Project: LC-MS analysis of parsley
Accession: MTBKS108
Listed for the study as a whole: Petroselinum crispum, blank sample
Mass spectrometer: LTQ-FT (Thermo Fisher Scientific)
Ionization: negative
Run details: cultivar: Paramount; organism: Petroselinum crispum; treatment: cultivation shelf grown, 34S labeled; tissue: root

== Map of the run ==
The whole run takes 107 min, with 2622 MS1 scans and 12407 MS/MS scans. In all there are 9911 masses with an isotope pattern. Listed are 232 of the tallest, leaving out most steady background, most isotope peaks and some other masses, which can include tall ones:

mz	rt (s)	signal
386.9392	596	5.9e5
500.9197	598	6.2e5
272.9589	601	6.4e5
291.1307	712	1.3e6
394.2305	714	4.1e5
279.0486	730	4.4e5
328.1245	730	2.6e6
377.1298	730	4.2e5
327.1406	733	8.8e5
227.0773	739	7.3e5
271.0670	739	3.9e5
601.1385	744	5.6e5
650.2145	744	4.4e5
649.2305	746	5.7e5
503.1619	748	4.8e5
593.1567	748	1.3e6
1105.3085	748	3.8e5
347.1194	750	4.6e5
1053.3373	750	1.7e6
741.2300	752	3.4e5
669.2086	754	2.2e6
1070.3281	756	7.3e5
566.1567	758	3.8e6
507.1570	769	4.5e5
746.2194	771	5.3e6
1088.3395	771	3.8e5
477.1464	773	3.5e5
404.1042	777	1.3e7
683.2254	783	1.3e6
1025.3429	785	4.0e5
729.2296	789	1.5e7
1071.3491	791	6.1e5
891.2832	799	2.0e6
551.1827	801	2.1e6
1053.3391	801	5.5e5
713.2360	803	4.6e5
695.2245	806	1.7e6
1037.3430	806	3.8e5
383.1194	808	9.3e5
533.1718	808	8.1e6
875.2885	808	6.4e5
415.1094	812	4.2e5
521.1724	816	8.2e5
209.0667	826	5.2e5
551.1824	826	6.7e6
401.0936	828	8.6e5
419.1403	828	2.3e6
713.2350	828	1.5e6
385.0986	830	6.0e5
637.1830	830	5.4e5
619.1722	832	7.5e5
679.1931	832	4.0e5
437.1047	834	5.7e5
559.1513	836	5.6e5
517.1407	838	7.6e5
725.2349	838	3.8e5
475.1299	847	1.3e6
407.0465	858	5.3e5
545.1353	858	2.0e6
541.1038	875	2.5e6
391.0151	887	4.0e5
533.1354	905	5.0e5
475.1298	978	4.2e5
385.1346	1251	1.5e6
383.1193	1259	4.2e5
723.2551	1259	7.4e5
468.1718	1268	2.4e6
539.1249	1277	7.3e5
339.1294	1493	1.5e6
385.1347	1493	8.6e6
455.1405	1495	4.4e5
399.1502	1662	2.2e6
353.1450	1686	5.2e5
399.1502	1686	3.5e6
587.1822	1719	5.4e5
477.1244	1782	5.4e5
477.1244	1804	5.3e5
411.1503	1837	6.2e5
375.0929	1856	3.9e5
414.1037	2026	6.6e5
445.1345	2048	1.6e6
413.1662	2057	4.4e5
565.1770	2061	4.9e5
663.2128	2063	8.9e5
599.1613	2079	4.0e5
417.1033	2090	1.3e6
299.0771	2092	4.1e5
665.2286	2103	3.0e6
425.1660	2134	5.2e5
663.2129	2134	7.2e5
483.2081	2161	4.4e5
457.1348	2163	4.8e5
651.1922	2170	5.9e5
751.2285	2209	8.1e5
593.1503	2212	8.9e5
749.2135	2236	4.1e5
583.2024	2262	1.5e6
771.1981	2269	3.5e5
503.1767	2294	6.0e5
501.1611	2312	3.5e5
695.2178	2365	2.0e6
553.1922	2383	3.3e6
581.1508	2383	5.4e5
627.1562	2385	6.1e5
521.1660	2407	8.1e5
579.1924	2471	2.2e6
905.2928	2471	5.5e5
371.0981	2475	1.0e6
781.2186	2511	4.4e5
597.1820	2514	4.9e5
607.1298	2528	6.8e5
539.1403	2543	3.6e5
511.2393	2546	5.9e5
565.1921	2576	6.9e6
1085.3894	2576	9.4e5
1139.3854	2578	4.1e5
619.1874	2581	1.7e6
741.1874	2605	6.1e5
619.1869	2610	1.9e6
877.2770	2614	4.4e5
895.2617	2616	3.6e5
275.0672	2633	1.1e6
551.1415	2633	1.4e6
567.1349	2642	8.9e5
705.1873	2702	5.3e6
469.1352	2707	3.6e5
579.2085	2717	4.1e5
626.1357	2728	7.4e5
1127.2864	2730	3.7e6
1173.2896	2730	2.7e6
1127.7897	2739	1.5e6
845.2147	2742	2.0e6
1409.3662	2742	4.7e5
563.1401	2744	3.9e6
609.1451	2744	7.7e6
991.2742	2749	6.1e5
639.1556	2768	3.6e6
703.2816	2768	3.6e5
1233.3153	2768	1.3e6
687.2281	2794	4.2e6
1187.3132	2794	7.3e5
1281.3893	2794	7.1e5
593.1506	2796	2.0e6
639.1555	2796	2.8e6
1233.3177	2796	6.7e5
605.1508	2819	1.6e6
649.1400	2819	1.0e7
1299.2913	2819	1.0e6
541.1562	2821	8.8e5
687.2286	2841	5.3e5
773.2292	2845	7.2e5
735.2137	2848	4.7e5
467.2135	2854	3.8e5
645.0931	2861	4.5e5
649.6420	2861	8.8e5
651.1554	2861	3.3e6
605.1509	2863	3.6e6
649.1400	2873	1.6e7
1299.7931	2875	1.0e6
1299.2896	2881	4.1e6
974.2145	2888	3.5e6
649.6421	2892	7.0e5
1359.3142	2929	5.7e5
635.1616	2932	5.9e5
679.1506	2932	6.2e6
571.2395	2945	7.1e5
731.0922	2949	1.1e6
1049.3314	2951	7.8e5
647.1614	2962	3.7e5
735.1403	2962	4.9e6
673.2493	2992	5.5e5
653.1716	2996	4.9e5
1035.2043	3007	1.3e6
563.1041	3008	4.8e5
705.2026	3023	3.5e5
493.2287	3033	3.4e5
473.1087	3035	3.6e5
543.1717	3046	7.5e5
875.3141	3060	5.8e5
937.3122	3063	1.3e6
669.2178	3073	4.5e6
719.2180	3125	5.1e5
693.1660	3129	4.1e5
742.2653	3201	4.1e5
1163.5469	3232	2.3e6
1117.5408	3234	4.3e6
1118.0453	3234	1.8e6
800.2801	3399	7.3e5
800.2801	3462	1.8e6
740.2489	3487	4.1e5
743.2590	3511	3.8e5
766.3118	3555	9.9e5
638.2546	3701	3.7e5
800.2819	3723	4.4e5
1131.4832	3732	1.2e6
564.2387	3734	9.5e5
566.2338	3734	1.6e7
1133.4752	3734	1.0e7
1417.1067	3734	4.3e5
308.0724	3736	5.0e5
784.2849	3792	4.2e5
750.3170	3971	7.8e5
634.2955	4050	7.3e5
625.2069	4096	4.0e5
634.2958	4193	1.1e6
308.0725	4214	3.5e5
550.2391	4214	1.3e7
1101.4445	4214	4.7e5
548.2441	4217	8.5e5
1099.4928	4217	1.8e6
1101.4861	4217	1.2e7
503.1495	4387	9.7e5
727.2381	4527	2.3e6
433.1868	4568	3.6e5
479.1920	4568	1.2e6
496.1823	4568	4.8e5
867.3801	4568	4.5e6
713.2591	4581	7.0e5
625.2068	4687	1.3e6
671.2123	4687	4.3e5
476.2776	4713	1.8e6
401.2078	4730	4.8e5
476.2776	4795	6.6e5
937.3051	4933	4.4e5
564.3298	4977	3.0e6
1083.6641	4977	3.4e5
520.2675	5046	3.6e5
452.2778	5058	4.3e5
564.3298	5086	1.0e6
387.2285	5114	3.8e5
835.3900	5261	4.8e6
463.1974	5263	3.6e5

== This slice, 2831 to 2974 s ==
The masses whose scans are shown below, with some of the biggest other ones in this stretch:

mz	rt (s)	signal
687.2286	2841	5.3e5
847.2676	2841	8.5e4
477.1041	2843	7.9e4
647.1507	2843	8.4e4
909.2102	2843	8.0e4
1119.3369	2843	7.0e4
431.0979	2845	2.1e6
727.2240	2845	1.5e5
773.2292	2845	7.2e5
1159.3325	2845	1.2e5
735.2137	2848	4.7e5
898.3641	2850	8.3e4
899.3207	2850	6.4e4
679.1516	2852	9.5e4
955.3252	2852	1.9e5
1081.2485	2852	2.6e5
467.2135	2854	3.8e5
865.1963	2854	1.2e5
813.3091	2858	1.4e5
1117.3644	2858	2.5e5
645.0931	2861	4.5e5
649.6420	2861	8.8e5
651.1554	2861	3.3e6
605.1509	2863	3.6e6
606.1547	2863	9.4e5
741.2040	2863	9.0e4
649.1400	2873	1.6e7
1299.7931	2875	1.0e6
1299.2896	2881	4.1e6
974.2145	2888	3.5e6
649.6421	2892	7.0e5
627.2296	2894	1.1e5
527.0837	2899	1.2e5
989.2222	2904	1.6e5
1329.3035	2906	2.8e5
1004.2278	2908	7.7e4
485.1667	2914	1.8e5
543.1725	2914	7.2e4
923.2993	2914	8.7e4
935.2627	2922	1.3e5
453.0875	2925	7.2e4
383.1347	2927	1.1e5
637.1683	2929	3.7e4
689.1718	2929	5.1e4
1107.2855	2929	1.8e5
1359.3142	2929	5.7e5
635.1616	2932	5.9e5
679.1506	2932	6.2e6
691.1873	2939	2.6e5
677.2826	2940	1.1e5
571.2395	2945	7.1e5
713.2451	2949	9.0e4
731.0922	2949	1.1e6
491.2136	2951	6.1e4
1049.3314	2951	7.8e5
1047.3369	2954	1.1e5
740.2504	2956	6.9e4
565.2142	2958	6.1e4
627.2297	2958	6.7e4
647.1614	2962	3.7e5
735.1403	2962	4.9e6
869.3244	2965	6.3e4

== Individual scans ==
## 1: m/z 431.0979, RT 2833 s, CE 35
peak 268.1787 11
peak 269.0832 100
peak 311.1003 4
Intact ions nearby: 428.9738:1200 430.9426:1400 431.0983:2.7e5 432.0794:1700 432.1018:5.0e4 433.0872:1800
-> The ion is C21H19O10-.

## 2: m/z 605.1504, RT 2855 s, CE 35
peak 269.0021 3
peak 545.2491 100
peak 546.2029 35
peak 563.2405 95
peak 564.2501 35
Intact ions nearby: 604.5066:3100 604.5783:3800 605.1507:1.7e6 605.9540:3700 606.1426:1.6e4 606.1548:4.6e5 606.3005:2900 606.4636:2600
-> The ion is C28H29O15-. A better scan would help confirm this. Much of the strong signal is not assigned to this ion.

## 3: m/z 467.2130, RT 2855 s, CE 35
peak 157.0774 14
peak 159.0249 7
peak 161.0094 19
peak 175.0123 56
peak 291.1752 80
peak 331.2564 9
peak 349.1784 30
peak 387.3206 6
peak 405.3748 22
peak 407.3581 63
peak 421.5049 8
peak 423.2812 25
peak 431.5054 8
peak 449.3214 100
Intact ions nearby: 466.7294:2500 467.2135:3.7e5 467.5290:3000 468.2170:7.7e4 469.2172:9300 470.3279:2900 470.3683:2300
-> The ion is C20H35O12-. A better scan would help confirm this. Much of the strong signal is not assigned to this ion.

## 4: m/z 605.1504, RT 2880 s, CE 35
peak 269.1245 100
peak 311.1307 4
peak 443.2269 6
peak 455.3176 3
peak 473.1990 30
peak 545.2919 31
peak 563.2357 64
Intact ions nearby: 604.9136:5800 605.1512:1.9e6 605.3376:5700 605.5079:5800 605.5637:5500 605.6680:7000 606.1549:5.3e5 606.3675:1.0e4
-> Ion formula probably C28H29O15-. Much of the strong signal is not assigned to this ion.

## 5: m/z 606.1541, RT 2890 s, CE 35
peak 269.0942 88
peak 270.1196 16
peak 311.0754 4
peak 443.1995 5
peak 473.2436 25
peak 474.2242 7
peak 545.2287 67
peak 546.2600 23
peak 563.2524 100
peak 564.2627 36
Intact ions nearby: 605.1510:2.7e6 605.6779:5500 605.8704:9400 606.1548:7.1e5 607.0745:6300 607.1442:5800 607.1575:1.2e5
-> Ion formula probably C28H29O15-. What was isolated is the M+1 isotope of that ion.

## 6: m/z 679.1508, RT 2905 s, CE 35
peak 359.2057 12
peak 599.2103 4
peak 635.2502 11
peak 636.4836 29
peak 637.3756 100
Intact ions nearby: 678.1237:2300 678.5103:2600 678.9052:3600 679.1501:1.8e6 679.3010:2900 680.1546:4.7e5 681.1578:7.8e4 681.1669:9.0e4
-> The ion is C30H31O18-. A better scan would help confirm this. Much of the strong signal is not assigned to this ion.

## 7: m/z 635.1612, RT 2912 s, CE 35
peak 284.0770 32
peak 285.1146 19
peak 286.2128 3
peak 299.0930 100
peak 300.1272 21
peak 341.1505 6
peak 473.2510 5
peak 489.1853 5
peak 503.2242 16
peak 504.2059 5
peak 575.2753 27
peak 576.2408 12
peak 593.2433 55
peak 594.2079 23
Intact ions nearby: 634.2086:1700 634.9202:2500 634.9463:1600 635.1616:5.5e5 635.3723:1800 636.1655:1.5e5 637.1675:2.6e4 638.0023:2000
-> Ion formula probably C29H31O16-. Much of the strong signal is not assigned to this ion.

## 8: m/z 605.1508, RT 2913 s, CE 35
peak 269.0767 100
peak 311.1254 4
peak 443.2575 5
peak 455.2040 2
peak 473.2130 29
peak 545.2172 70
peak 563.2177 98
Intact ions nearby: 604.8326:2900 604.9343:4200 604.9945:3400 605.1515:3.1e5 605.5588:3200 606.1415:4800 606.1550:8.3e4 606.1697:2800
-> The ion is C28H29O15-. A better scan would help confirm this. Much of the strong signal is not assigned to this ion.

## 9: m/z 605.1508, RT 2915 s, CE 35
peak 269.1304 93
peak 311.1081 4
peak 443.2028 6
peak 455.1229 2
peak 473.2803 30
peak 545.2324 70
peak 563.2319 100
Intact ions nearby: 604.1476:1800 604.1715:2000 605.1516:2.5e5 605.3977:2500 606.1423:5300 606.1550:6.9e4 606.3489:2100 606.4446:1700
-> The ion is C28H29O15-. A better scan would help confirm this. Much of the strong signal is not assigned to this ion.

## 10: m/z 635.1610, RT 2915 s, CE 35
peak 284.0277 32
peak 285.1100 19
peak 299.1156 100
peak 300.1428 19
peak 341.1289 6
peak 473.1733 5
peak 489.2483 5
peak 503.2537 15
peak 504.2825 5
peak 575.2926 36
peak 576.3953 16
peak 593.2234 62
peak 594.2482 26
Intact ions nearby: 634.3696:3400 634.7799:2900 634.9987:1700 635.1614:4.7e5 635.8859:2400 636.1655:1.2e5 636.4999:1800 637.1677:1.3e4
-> Ion formula probably C29H31O16-. A better scan would help confirm this. Much of the strong signal is not assigned to this ion.

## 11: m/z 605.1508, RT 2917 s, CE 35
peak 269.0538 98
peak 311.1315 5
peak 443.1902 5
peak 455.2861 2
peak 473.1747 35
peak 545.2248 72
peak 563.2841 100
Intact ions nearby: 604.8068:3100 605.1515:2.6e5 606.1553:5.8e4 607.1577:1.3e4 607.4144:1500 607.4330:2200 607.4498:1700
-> The ion is C28H29O15-. A better scan would help confirm this. Much of the strong signal is not assigned to this ion.

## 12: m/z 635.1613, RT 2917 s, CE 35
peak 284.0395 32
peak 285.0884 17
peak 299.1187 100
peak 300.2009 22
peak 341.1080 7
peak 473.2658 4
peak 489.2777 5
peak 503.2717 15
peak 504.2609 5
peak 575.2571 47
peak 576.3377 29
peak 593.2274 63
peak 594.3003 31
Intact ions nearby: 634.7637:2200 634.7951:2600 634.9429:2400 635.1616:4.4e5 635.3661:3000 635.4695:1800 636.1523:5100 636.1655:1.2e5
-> Ion formula probably C29H31O16-. A better scan would help confirm this. Much of the strong signal is not assigned to this ion.

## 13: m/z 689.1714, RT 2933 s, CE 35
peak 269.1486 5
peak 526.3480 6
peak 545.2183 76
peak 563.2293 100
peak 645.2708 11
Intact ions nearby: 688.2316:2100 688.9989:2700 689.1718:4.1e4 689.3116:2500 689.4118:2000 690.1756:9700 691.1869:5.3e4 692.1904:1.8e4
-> No formula scored well. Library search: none.

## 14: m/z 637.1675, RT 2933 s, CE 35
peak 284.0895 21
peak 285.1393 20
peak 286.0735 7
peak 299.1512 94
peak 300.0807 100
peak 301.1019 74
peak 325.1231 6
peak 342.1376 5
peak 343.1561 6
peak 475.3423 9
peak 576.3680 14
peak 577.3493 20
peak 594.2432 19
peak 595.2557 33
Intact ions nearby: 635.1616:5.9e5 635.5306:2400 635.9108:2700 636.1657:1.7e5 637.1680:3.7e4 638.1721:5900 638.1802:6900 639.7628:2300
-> Ranked ion formulas (unconfirmed): C31H29N2O13- 0.32. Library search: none.

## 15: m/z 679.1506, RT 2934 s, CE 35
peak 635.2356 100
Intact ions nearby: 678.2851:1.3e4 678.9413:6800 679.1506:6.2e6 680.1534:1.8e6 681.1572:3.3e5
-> The ion is C30H31O18-. A better scan would help confirm this. Much of the strong signal is not assigned to this ion.

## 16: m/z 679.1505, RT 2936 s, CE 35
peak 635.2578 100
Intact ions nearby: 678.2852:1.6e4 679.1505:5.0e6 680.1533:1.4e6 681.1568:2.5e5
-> The ion is C30H31O18-. A better scan would help confirm this. Much of the strong signal is not assigned to this ion.

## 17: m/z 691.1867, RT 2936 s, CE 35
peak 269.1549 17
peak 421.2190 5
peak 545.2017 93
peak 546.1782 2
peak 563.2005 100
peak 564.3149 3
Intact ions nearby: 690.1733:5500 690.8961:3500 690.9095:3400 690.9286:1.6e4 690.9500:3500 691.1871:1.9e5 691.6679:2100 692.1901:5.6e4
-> Ion formula probably C32H35O17-. A better scan would help confirm this.

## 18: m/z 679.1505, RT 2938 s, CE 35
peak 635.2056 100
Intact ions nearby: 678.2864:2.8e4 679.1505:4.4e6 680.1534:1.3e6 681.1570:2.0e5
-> The ion is C30H31O18-. A better scan would help confirm this. Much of the strong signal is not assigned to this ion.

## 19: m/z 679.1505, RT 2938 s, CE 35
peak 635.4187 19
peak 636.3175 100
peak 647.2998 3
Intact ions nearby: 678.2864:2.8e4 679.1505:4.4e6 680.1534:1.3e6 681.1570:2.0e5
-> The ion is C30H31O18-. A better scan would help confirm this. Much of the strong signal is not assigned to this ion.

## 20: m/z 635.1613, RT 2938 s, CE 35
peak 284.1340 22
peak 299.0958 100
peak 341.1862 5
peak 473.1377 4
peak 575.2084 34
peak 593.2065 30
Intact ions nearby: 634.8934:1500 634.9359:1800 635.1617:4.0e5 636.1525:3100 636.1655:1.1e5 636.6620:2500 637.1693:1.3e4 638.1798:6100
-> Ion formula probably C29H31O16-. A better scan would help confirm this.

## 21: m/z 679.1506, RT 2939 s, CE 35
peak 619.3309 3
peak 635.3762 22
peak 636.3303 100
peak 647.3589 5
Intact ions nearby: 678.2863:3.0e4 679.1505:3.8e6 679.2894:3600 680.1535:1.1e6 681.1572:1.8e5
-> The ion is C30H31O18-. A better scan would help confirm this. Much of the strong signal is not assigned to this ion.

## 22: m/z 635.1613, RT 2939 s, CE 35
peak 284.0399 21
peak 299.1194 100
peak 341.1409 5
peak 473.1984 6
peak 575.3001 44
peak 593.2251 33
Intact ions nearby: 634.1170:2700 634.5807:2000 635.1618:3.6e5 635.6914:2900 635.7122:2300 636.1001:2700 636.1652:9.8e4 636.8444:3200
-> Ion formula probably C29H31O16-. A better scan would help confirm this. Much of the strong signal is not assigned to this ion.

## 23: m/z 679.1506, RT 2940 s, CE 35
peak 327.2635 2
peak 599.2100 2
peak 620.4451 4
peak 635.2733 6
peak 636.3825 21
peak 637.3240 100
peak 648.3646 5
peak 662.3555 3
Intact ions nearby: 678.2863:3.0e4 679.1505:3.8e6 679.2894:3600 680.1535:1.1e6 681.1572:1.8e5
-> The ion is C30H31O18-. A better scan would help confirm this. Much of the strong signal is not assigned to this ion.

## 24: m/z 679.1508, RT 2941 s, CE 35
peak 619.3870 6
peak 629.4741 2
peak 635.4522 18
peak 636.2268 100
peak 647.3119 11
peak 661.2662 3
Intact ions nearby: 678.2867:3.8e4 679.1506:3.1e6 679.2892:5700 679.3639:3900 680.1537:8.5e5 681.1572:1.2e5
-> The ion is C30H31O18-. A better scan would help confirm this. Much of the strong signal is not assigned to this ion.

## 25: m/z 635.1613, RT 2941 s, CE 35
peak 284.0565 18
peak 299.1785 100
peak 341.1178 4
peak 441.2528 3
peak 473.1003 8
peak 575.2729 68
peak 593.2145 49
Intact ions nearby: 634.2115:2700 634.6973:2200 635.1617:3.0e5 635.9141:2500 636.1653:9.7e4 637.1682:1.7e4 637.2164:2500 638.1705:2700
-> The ion is C29H31O16-. A better scan would help confirm this.

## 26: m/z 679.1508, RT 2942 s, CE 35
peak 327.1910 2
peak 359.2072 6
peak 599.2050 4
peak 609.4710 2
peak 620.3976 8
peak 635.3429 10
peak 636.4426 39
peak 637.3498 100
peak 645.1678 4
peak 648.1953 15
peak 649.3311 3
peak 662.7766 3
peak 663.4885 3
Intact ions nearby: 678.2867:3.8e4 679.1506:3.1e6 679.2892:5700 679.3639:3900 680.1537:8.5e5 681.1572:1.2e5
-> The ion is C30H31O18-. A better scan would help confirm this. Much of the strong signal is not assigned to this ion.

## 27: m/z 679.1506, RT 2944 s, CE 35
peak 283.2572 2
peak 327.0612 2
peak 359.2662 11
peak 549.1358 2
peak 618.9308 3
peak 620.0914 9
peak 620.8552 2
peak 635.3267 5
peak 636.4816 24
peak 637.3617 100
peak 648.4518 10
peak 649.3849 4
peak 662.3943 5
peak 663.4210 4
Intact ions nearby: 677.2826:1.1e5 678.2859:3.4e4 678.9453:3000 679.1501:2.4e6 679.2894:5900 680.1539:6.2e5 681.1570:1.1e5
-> The ion is C30H31O18-. A better scan would help confirm this. Much of the strong signal is not assigned to this ion.

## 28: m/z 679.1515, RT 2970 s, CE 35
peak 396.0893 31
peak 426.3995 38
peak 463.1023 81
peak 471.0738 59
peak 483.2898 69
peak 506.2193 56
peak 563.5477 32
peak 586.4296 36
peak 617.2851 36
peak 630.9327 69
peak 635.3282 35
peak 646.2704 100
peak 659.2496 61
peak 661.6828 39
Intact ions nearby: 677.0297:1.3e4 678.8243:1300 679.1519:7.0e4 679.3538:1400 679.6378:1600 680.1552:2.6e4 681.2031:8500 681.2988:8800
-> Ion formula probably C30H31O18-. Much of the strong signal is not assigned to this ion.

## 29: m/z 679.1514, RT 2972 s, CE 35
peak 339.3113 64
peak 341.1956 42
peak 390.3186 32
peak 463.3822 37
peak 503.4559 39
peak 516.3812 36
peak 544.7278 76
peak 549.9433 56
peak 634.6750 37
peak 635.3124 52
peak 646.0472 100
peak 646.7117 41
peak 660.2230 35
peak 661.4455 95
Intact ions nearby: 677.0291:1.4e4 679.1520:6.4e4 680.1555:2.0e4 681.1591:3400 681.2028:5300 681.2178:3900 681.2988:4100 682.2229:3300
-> Ion formula probably C30H31O18-. Much of the strong signal is not assigned to this ion.

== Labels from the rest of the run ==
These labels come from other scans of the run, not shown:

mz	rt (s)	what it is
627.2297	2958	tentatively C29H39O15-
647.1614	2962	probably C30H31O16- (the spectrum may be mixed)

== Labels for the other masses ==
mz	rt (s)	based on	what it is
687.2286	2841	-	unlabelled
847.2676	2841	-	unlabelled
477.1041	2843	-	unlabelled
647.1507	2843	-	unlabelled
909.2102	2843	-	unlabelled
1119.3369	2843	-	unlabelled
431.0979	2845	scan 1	C21H19O10-
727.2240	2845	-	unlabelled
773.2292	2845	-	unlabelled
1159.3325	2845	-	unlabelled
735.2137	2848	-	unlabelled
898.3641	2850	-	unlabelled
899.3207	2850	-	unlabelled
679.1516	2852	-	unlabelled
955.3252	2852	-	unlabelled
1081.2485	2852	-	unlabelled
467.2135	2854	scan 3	probably C20H35O12- (the spectrum may be mixed)
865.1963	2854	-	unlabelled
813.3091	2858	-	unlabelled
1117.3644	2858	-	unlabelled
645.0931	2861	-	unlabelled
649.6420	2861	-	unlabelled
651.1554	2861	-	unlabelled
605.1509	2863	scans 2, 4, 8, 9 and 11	probably C28H29O15- (the spectrum may be mixed)
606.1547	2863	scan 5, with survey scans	probably an isotope peak of 605.1509
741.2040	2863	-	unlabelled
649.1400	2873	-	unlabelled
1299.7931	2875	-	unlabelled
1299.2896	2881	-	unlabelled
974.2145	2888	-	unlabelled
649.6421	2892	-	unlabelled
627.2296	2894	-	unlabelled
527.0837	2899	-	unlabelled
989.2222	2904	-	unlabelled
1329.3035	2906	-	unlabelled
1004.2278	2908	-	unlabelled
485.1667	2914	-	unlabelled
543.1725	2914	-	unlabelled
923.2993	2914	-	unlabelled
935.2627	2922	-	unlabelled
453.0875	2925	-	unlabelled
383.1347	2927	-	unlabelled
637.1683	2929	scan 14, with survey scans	probably an isotope peak of 635.1616
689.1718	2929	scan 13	unlabelled
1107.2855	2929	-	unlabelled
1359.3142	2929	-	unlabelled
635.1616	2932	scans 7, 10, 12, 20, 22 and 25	tentatively C29H31O16- (the spectrum may be mixed)
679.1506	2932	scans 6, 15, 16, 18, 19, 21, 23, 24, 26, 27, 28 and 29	probably C30H31O18- (the spectrum may be mixed)
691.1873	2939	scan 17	tentatively C32H35O17-
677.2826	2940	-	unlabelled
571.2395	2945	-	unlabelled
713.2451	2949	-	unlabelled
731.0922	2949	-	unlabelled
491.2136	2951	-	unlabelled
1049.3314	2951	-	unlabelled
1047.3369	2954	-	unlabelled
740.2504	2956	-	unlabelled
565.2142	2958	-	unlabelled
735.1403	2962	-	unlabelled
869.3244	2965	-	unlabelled